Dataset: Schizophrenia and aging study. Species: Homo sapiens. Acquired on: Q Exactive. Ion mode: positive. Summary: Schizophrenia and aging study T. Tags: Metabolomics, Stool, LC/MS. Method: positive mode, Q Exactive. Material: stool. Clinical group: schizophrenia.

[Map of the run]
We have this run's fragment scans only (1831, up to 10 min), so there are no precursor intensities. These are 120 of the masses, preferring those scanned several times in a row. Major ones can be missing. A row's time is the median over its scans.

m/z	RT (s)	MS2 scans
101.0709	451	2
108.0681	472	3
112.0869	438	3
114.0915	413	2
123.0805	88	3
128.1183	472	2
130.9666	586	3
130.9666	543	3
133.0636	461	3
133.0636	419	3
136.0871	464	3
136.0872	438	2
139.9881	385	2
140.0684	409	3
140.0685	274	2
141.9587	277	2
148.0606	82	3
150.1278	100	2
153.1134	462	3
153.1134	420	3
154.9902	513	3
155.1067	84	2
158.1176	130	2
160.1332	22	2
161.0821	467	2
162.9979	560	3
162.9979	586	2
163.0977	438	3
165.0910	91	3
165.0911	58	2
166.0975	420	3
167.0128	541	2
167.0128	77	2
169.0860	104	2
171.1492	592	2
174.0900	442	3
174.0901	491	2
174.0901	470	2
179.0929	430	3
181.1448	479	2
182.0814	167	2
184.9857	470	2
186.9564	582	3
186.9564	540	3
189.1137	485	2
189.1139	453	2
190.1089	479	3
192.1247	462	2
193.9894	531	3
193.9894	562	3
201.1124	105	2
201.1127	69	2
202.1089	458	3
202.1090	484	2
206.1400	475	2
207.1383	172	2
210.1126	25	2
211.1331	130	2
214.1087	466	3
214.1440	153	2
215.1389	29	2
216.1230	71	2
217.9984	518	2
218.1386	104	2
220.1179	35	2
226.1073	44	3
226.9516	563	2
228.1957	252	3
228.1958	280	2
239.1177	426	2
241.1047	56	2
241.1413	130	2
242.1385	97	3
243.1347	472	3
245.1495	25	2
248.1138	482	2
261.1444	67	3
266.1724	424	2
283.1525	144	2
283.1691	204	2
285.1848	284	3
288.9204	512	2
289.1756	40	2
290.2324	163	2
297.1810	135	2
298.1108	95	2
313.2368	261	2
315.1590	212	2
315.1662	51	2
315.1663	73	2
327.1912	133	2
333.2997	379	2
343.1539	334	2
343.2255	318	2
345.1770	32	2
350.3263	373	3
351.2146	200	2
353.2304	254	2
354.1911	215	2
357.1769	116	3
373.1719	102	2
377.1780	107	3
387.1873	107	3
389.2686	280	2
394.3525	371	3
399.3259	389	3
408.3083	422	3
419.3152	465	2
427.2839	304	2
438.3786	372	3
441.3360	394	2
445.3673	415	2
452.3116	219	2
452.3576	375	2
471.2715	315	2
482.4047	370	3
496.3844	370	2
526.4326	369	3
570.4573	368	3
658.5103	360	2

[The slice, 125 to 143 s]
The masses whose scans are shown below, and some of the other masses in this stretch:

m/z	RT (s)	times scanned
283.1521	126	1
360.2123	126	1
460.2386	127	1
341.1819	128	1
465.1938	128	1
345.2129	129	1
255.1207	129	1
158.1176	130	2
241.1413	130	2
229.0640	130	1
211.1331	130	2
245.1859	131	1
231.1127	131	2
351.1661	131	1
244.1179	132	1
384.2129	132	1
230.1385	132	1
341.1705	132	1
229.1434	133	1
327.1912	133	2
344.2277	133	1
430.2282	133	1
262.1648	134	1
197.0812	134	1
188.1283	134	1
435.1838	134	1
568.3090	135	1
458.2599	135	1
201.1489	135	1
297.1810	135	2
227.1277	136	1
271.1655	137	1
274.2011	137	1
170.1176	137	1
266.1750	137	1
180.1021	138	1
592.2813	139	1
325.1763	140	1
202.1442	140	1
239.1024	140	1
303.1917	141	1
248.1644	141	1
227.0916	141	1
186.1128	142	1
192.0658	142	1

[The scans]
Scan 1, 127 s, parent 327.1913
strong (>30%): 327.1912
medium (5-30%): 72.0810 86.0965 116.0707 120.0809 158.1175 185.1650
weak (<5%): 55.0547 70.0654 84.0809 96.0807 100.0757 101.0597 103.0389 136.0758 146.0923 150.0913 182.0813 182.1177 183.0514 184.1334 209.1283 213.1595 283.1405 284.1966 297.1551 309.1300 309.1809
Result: Tentative composition C16H27N2O5+. Confidence 0.63.
Peak formulas, by exact mass:
- 55.0547 C4H7+
- 70.0654 C4H8N+
- 72.0810 C4H10N+
- 84.0809 C5H10N+
- 86.0965 C5H12N+
- 96.0807 C6H10N+
- 100.0757 C5H10NO+
- 101.0597 C5H9O2+
- 103.0389 C4H7O3+
- 116.0707 C5H10NO2+
- 120.0809 C8H10N+
- 136.0758 C8H10NO+
- 150.0913 C9H12NO+
- 158.1175 C8H16NO2+
- 182.0813 C9H12NO3+
- 182.1177 C10H16NO2+
- 184.1334 C10H18NO2+
- 185.1650 C10H21N2O+
- 209.1283 C11H17N2O2+
- 213.1595 C11H21N2O2+
- 309.1809 C16H25N2O4+ (H2O lost)
- 327.1912 C16H27N2O5+ precursor

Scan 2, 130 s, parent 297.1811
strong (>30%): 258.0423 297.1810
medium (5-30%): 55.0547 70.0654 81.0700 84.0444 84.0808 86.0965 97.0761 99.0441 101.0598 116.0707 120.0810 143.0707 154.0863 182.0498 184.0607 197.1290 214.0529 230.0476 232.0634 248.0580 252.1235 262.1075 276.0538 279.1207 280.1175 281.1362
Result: Tentative composition C15H25N2O4+. This ion alone may not settle the call. Confidence 0.66.
Peak formulas, by exact mass:
- 55.0547 C4H7+
- 70.0654 C4H8N+
- 81.0700 C6H9+
- 84.0444 C4H6NO+
- 84.0808 C5H10N+
- 86.0965 C5H12N+
- 97.0761 C5H9N2+
- 99.0441 C5H7O2+
- 101.0598 C5H9O2+
- 116.0707 C5H10NO2+
- 120.0810 C8H10N+
- 143.0707 C7H11O3+
- 154.0863 C8H12NO2+
- 184.0607 C8H10NO4+
- 197.1290 C10H17N2O2+
- 252.1235 C13H18NO4+ (C2H7N lost)
- 297.1810 C15H25N2O4+ precursor

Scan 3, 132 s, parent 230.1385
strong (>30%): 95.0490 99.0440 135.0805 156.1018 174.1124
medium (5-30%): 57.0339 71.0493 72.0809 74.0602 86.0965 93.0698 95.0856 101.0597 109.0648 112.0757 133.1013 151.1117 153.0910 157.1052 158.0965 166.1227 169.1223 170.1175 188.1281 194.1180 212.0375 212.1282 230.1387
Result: C11H20NO4+; most likely C11H19NO4 as [M+H]+. No structure assigned. Confidence 0.73.
Peak formulas, by exact mass:
- 57.0339 C3H5O+
- 71.0493 C4H7O+
- 72.0809 C4H10N+
- 74.0602 C3H8NO+
- 86.0965 C5H12N+
- 93.0698 C7H9+
- 95.0490 C6H7O+
- 95.0856 C7H11+
- 99.0440 C5H7O2+
- 101.0597 C5H9O2+
- 109.0648 C7H9O+
- 112.0757 C6H10NO+
- 133.1013 C10H13+
- 135.0805 C9H11O+
- 151.1117 C10H15O+ (CH5NO3 lost)
- 153.0910 C9H13O2+ (C2H7NO2 lost)
- 156.1018 C8H14NO2+ (C3H6O2 lost)
- 158.0965 C11H12N+
- 166.1227 C10H16NO+ (CH2O2 + H2O lost)
- 169.1223 C10H17O2+ (CH3NO2 lost)
- 170.1175 C9H16NO2+ (C2H4O2 lost)
- 174.1124 C8H16NO3+ (C3H4O lost)
- 188.1281 C9H18NO3+ (C2H2O lost)
- 194.1180 C11H16NO2+ (2 H2O lost)
- 212.1282 C11H18NO3+ (H2O lost)
- 230.1387 C11H20NO4+ precursor

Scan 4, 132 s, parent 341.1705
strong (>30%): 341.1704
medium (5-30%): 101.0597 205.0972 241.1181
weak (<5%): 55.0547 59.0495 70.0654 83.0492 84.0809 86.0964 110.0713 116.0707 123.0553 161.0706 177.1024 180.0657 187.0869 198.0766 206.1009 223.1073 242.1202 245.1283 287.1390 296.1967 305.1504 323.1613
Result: C16H25N2O6+; most likely C16H24N2O6 as [M+H]+. No structure assigned. Confidence 0.77.
Peak formulas, by exact mass:
- 55.0547 C4H7+
- 59.0495 C3H7O+
- 70.0654 C4H8N+
- 83.0492 C5H7O+
- 84.0809 C5H10N+
- 86.0964 C5H12N+
- 101.0597 C5H9O2+
- 116.0707 C5H10NO2+
- 123.0553 C6H7N2O+
- 161.0706 C9H9N2O+
- 177.1024 C10H13N2O+
- 180.0657 C9H10NO3+
- 187.0869 C11H11N2O+
- 198.0766 C9H12NO4+
- 205.0972 C11H13N2O2+
- 223.1073 C11H15N2O3+
- 241.1181 C11H17N2O4+
- 287.1390 C16H19N2O3+ (3 H2O lost)
- 305.1504 C16H21N2O4+ (2 H2O lost)
- 323.1613 C16H23N2O5+ (H2O lost)
- 341.1704 C16H25N2O6+ precursor

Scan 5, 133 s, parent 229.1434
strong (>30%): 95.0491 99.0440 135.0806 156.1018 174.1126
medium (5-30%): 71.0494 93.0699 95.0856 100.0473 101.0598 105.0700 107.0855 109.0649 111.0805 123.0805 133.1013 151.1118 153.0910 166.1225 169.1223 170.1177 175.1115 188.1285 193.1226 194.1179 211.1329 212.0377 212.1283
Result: C12H21O4+; most likely C12H20O4 as [M+H]+. No structure assigned. Confidence 0.93.
Peak formulas, by exact mass:
- 71.0494 C4H7O+
- 93.0699 C7H9+
- 95.0491 C6H7O+
- 95.0856 C7H11+
- 99.0440 C5H7O2+
- 101.0598 C5H9O2+
- 105.0700 C8H9+
- 107.0855 C8H11+
- 109.0649 C7H9O+
- 111.0805 C7H11O+
- 123.0805 C8H11O+
- 133.1013 C10H13+
- 135.0806 C9H11O+
- 151.1118 C10H15O+ (C2H6O3 lost)
- 153.0910 C9H13O2+ (C3H8O2 lost)
- 169.1223 C10H17O2+ (C2H4O2 lost)
- 175.1115 C12H15O+ (3 H2O lost)
- 193.1226 C12H17O2+ (2 H2O lost)
- 211.1329 C12H19O3+ (H2O lost)

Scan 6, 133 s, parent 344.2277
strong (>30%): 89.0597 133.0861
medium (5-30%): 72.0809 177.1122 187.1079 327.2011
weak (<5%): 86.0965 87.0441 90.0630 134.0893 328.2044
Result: [M+NH4]+ of C14H30O8: heptaethylene glycol, OCCOCCOCCOCCOCCOCCOCCO. Confidence 0.95. Likely class: Organooxygen compounds.
Peak formulas, by exact mass:
- 89.0597 C4H9O2+ (*CCOCCO)
- 133.0861 C6H13O3+ (*CCOCCOCCO)
- 177.1122 C8H17O4+ (*CCOCCOCCOCCO)
- 327.2011 C14H31O8+ (NH3 lost)
Candidates for C14H30O8 [M+NH4]+, with the chance of each:
- heptaethylene glycol, OCCOCCOCCOCCOCCOCCOCCO, p=0.95
- other, p=0.05

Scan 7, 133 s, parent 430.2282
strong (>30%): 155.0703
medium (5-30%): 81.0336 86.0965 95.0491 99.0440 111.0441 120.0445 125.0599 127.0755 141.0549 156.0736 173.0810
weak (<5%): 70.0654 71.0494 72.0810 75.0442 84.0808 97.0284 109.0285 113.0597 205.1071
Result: C17H36NO11+; most likely C17H32O11 as [M+NH4]+. No structure assigned. Confidence 0.94.
Peak formulas, by exact mass:
- 75.0442 C3H7O2+
- 81.0336 C5H5O+
- 95.0491 C6H7O+
- 99.0440 C5H7O2+
- 111.0441 C6H7O2+
- 113.0597 C6H9O2+
- 125.0599 C7H9O2+
- 127.0755 C7H11O2+
- 141.0549 C7H9O3+
- 155.0703 C8H11O3+
- 173.0810 C8H13O4+

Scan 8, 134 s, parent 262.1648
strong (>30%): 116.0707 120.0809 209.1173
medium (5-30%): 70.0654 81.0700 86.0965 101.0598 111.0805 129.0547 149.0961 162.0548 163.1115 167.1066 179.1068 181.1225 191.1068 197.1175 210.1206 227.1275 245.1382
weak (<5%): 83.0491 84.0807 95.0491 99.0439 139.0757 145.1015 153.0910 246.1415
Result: Composition C12H24NO5+; not identified further. Confidence 1.00.
Peak formulas, by exact mass:
- 81.0700 C6H9+
- 83.0491 C5H7O+
- 95.0491 C6H7O+
- 99.0439 C5H7O2+
- 101.0598 C5H9O2+
- 111.0805 C7H11O+
- 129.0547 C6H9O3+
- 139.0757 C8H11O2+
- 145.1015 C11H13+
- 149.0961 C10H13O+
- 153.0910 C9H13O2+
- 163.1115 C11H15O+
- 167.1066 C10H15O2+
- 179.1068 C11H15O2+
- 181.1225 C11H17O2+
- 191.1068 C12H15O2+
- 197.1175 C11H17O3+
- 209.1173 C12H17O3+ (2 H2O + NH3 lost)
- 227.1275 C12H19O4+ (H2O + NH3 lost)
- 245.1382 C12H21O5+ (NH3 lost)

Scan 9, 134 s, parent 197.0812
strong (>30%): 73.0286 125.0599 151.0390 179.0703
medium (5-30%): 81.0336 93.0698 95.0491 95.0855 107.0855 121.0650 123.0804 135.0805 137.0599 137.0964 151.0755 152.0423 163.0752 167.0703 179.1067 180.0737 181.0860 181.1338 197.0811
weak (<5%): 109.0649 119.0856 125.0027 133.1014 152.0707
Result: C10H13O4+; most likely C10H12O4 as [M+H]+. No structure assigned. Confidence 0.96.
Peak formulas, by exact mass:
- 73.0286 C3H5O2+
- 81.0336 C5H5O+
- 93.0698 C7H9+
- 95.0491 C6H7O+
- 95.0855 C7H11+
- 107.0855 C8H11+ (C2H2O4 lost)
- 109.0649 C7H9O+ (C3H4O3 lost)
- 119.0856 C9H11+ (CH2O4 lost)
- 121.0650 C8H9O+ (C2H4O3 lost)
- 123.0804 C8H11O+ (C2H2O3 lost)
- 125.0599 C7H9O2+ (C3H4O2 lost)
- 135.0805 C9H11O+ (CH2O3 lost)
- 137.0599 C8H9O2+ (C2H4O2 lost)
- 151.0390 C8H7O3+ (C2H6O lost)
- 151.0755 C9H11O2+ (CH2O2 lost)
- 167.0703 C9H11O3+ (CH2O lost)
- 179.0703 C10H11O3+ (H2O lost)
- 197.0811 C10H13O4+ precursor
Candidates for C10H12O4 [M+H]+, with the chance of each:
- beta-Hydroxypropiovanillone, COc1cc(C(=O)CCO)ccc1O, p=0.12
- other, p=0.88

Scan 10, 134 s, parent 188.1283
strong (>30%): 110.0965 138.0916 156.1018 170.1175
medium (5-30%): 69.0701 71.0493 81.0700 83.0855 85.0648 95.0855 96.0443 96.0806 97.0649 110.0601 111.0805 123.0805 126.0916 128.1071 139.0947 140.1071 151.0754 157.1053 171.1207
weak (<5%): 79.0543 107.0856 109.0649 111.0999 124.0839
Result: C9H18NO3+; most likely C9H17NO3 as [M+H]+. No structure assigned. Confidence 0.97.
Peak formulas, by exact mass:
- 69.0701 C5H9+
- 71.0493 C4H7O+
- 79.0543 C6H7+
- 81.0700 C6H9+
- 83.0855 C6H11+
- 85.0648 C5H9O+
- 95.0855 C7H11+ (C2H7NO3 lost)
- 96.0443 C5H6NO+
- 96.0806 C6H10N+ (C3H8O3 lost)
- 97.0649 C6H9O+ (C3H9NO2 lost)
- 107.0856 C8H11+
- 109.0649 C7H9O+
- 110.0601 C6H8NO+
- 110.0965 C7H12N+ (C2H6O3 lost)
- 111.0805 C7H11O+ (C2H7NO2 lost)
- 123.0805 C8H11O+
- 126.0916 C7H12NO+ (C2H6O2 lost)
- 128.1071 C7H14NO+ (C2H4O2 lost)
- 138.0916 C8H12NO+
- 140.1071 C8H14NO+ (CH4O2 lost)
- 156.1018 C8H14NO2+ (CH4O lost)
- 170.1175 C9H16NO2+ (H2O lost)

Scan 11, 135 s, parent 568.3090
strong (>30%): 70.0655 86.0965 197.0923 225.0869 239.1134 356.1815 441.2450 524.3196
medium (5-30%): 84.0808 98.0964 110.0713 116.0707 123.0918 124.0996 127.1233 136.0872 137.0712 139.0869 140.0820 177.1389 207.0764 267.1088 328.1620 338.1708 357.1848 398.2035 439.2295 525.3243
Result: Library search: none. Formula: undetermined. Neutral losses: CO2 to 524.3196. Low-mass fragments fit 140.0820 C6H10N3O+, 139.0869 C7H11N2O+, 137.0712 C7H9N2O+, 136.0872 C7H10N3+, 127.1233 C7H15N2+, 123.0918 C7H11N2+, 116.0707 C5H10NO2+, 110.0713 C5H8N3+, 98.0964 C6H12N+, 86.0965 C5H12N+, 84.0808 C5H10N+, 70.0655 C4H8N+. Commonly read as 86.0965 (leucine or isoleucine immonium), 84.0808 (lysine or pipecolate immonium), 70.0655 (proline immonium), though other structures fit.

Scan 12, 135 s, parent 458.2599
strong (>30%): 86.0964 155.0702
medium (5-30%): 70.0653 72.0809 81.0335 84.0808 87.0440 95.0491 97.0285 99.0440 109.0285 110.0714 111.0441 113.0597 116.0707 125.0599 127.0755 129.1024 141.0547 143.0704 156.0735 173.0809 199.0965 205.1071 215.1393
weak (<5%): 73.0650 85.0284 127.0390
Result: Composition C19H40NO11+; not identified further. Confidence 0.97.
Peak formulas, by exact mass:
- 73.0650 C4H9O+
- 81.0335 C5H5O+
- 85.0284 C4H5O2+
- 87.0440 C4H7O2+
- 95.0491 C6H7O+
- 97.0285 C5H5O2+
- 99.0440 C5H7O2+
- 109.0285 C6H5O2+
- 111.0441 C6H7O2+
- 113.0597 C6H9O2+
- 125.0599 C7H9O2+
- 127.0390 C6H7O3+
- 127.0755 C7H11O2+
- 141.0547 C7H9O3+
- 143.0704 C7H11O3+
- 155.0702 C8H11O3+
- 173.0809 C8H13O4+
- 199.0965 C10H15O4+
- 205.1071 C9H17O5+

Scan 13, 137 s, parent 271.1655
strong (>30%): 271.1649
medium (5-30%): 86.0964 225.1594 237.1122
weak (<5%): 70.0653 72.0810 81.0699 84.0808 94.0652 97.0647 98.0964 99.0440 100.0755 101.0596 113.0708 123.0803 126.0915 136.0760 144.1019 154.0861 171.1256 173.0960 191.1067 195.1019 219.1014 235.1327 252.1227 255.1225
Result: Composition C13H23N2O4+; not identified further. This ion alone may not settle the call. Confidence 0.90.
Peak formulas, by exact mass:
- 70.0653 C4H8N+
- 72.0810 C4H10N+
- 81.0699 C6H9+
- 84.0808 C5H10N+
- 86.0964 C5H12N+
- 94.0652 C6H8N+
- 97.0647 C6H9O+
- 98.0964 C6H12N+
- 99.0440 C5H7O2+
- 100.0755 C5H10NO+
- 101.0596 C5H9O2+
- 113.0708 C5H9N2O+
- 123.0803 C8H11O+
- 126.0915 C7H12NO+
- 136.0760 C8H10NO+
- 144.1019 C7H14NO2+
- 154.0861 C8H12NO2+
- 173.0960 C12H13O+
- 191.1067 C12H15O2+
- 195.1019 C11H15O3+ (C2H8N2O lost)
- 225.1594 C12H21N2O2+ (CH2O2 lost)
- 271.1649 C13H23N2O4+ precursor

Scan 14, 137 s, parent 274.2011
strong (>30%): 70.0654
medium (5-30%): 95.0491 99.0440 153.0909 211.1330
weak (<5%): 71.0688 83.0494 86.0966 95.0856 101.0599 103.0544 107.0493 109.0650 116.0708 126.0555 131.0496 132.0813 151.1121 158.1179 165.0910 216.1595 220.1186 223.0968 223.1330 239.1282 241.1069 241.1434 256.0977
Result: Composition C14H28NO4+; not identified further. Confidence 0.99.
Peak formulas, by exact mass:
- 70.0654 C4H8N+
- 95.0491 C6H7O+
- 99.0440 C5H7O2+
- 211.1330 C12H19O3+
- 216.1595 C11H22NO3+ (C3H6O lost)

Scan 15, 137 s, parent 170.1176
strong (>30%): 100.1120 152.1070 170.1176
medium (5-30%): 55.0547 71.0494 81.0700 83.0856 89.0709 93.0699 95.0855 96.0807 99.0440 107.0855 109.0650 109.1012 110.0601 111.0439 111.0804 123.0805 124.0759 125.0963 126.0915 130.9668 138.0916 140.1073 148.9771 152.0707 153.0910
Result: Elutes with scan 10, and the two masses fit one molecule, C9H17NO3, as [M+H]+ there and [M+H-H2O]+ here. So this ion is probably C9H16NO2+.
Peak formulas, by exact mass:
- 55.0547 C4H7+
- 71.0494 C4H7O+ (C5H9NO lost)
- 81.0700 C6H9+ (C3H7NO2 lost)
- 83.0856 C6H11+ (C3H5NO2 lost)
- 93.0699 C7H9+ (C2H7NO2 lost)
- 95.0855 C7H11+ (C2H5NO2 lost)
- 96.0807 C6H10N+ (C3H6O2 lost)
- 99.0440 C5H7O2+ (C4H9N lost)
- 100.1120 C6H14N+ (C3H2O2 lost)
- 107.0855 C8H11+ (CH5NO2 lost)
- 109.0650 C7H9O+ (C2H7NO lost)
- 109.1012 C8H13+ (CH3NO2 lost)
- 110.0601 C6H8NO+ (C3H8O lost)
- 111.0439 C6H7O2+ (C3H9N lost)
- 111.0804 C7H11O+ (C2H5NO lost)
- 123.0805 C8H11O+ (CH5NO lost)
- 124.0759 C7H10NO+ (C2H6O lost)
- 125.0963 C8H13O+ (CH3NO lost)
- 126.0915 C7H12NO+ (C2H4O lost)
- 138.0916 C8H12NO+ (CH4O lost)
- 140.1073 C8H14NO+ (CH2O lost)
- 152.1070 C9H14NO+ (H2O lost)
- 153.0910 C9H13O2+ (NH3 lost)
- 170.1176 C9H16NO2+ precursor

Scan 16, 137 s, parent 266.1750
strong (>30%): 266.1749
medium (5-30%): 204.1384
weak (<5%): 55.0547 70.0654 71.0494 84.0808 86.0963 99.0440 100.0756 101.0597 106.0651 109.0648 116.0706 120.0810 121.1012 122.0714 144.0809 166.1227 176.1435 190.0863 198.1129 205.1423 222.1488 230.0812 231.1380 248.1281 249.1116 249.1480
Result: Composition C15H24NO3+; not identified further. Confidence 0.92.
Peak formulas, by exact mass:
- 55.0547 C4H7+
- 70.0654 C4H8N+
- 71.0494 C4H7O+
- 84.0808 C5H10N+
- 86.0963 C5H12N+
- 99.0440 C5H7O2+
- 100.0756 C5H10NO+
- 101.0597 C5H9O2+
- 106.0651 C7H8N+
- 109.0648 C7H9O+
- 116.0706 C5H10NO2+
- 120.0810 C8H10N+
- 121.1012 C9H13+
- 144.0809 C10H10N+
- 166.1227 C10H16NO+
- 176.1435 C12H18N+ (C3H6O3 lost)
- 198.1129 C10H16NO3+ (C5H8 lost)
- 204.1384 C13H18NO+ (C2H6O2 lost)
- 222.1488 C13H20NO2+ (C2H4O lost)
- 231.1380 C15H19O2+ (H2O + NH3 lost)
- 249.1480 C15H21O3+ (NH3 lost)
- 266.1749 C15H24NO3+ precursor

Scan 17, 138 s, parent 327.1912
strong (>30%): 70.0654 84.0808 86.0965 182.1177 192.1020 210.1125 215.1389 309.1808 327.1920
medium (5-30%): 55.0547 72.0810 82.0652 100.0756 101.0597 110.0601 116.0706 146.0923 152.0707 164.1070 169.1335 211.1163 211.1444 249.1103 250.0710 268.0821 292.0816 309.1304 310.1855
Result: Tentative composition C16H27N2O5+. Confidence 0.57.
Peak formulas, by exact mass:
- 55.0547 C4H7+
- 70.0654 C4H8N+
- 72.0810 C4H10N+
- 82.0652 C5H8N+
- 84.0808 C5H10N+
- 86.0965 C5H12N+
- 100.0756 C5H10NO+
- 101.0597 C5H9O2+
- 110.0601 C6H8NO+
- 116.0706 C5H10NO2+
- 152.0707 C8H10NO2+
- 164.1070 C10H14NO+
- 169.1335 C9H17N2O+
- 182.1177 C10H16NO2+
- 192.1020 C11H14NO2+
- 210.1125 C11H16NO3+
- 211.1444 C11H19N2O2+
- 215.1389 C10H19N2O3+
- 309.1808 C16H25N2O4+ (H2O lost)
- 327.1920 C16H27N2O5+ precursor

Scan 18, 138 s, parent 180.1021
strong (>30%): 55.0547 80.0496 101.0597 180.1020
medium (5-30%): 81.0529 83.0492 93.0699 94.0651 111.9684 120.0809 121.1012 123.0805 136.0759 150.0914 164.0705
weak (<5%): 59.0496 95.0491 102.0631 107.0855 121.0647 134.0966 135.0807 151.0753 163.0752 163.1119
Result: Composition C10H14NO2+; not identified further. Confidence 0.99.
Peak formulas, by exact mass:
- 55.0547 C4H7+
- 59.0496 C3H7O+
- 80.0496 C5H6N+
- 83.0492 C5H7O+ (C5H7NO lost)
- 93.0699 C7H9+ (C3H5NO2 lost)
- 94.0651 C6H8N+ (C4H6O2 lost)
- 101.0597 C5H9O2+ (C5H5N lost)
- 120.0809 C8H10N+ (C2H4O2 lost)
- 121.1012 C9H13+ (CHNO2 lost)
- 123.0805 C8H11O+ (C2H3NO lost)
- 135.0807 C9H11O+ (CH3NO lost)
- 136.0759 C8H10NO+ (C2H4O lost)
- 150.0914 C9H12NO+ (CH2O lost)
- 164.0705 C9H10NO2+ (CH4 lost)
- 180.1020 C10H14NO2+ precursor

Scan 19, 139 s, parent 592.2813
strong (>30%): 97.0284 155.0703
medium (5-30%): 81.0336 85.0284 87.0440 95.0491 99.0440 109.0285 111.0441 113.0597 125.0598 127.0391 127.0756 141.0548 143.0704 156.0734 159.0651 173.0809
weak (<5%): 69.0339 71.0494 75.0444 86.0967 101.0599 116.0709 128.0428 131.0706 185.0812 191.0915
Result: C23H46NO16+; most likely C23H42O16 as [M+NH4]+. No structure assigned. Confidence 0.95. Likely class: Organooxygen compounds.
Peak formulas, by exact mass:
- 69.0339 C4H5O+
- 75.0444 C3H7O2+
- 81.0336 C5H5O+
- 85.0284 C4H5O2+
- 87.0440 C4H7O2+
- 95.0491 C6H7O+
- 97.0284 C5H5O2+
- 99.0440 C5H7O2+
- 109.0285 C6H5O2+
- 111.0441 C6H7O2+
- 113.0597 C6H9O2+
- 125.0598 C7H9O2+
- 127.0391 C6H7O3+
- 127.0756 C7H11O2+
- 141.0548 C7H9O3+
- 143.0704 C7H11O3+
- 155.0703 C8H11O3+
- 159.0651 C7H11O4+
- 173.0809 C8H13O4+
- 185.0812 C9H13O4+

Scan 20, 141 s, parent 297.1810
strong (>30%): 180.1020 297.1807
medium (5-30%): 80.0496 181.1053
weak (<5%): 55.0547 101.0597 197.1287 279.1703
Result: Tentative composition C15H25N2O4+. This ion alone may not settle the call. Confidence 0.74.
Peak formulas, by exact mass:
- 80.0496 C5H6N+
- 101.0597 C5H9O2+
- 180.1020 C10H14NO2+
- 297.1807 C15H25N2O4+ precursor

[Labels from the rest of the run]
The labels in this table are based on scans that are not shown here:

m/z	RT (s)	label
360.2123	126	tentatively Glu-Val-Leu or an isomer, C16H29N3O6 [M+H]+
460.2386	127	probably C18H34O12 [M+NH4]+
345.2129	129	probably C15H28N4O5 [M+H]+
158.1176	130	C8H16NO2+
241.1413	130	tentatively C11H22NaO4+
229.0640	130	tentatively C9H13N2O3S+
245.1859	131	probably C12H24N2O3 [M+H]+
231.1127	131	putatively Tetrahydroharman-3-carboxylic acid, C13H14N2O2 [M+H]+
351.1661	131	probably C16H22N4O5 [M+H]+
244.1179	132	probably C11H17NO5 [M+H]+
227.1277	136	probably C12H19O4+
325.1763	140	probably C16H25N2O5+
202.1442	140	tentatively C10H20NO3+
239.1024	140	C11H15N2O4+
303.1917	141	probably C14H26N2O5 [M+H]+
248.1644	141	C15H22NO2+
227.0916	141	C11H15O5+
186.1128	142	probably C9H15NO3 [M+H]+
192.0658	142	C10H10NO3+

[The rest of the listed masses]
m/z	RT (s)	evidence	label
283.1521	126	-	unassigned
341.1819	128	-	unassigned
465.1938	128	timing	probably [M+Na]+ of the molecule that gives 460.2386 (C18H34O12)
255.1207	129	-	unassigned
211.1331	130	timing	probably [M+H-H2O]+ of the molecule that gives 229.1434 (C12H20O4)
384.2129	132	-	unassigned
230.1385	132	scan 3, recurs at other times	probably C11H19NO4 [M+H]+ (perhaps background, or a peak's tail)
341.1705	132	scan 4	probably C16H24N2O6 [M+H]+
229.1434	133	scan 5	probably C12H20O4 [M+H]+
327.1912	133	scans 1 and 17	tentatively C16H27N2O5+
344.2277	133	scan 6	heptaethylene glycol, C14H30O8 [M+NH4]+, usually a lab contaminant
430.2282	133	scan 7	probably C17H32O11 [M+NH4]+
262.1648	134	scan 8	C12H24NO5+
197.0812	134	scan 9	probably C10H12O4 [M+H]+
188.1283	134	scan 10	probably C9H17NO3 [M+H]+
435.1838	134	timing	probably [M+Na]+ of the molecule that gives 430.2282 (C17H32O11)
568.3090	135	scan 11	unassigned
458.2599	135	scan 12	C19H40NO11+
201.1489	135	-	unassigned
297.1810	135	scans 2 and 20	tentatively C15H25N2O4+
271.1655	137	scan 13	probably C13H23N2O4+
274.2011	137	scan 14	C14H28NO4+
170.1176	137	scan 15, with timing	probably [M+H-H2O]+ of the molecule that gives 188.1283 (C9H17NO3)
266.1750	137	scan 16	C15H24NO3+
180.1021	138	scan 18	C10H14NO2+
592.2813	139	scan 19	probably C23H42O16 [M+NH4]+

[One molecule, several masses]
- At 127 s, 2 masses probably come from one molecule, C18H34O12: 460.2386 [M+NH4]+ and 465.1938 [M+Na]+.
- At 133 s, 2 masses probably come from one molecule, C12H20O4: 229.1434 [M+H]+ and 211.1331 [M+H-H2O]+.
- At 133 s, 2 masses probably come from one molecule, C17H32O11: 430.2282 [M+NH4]+ and 435.1838 [M+Na]+.
- At 134 s, 2 masses probably come from one molecule, C9H17NO3: 188.1283 [M+H]+ and 170.1176 [M+H-H2O]+.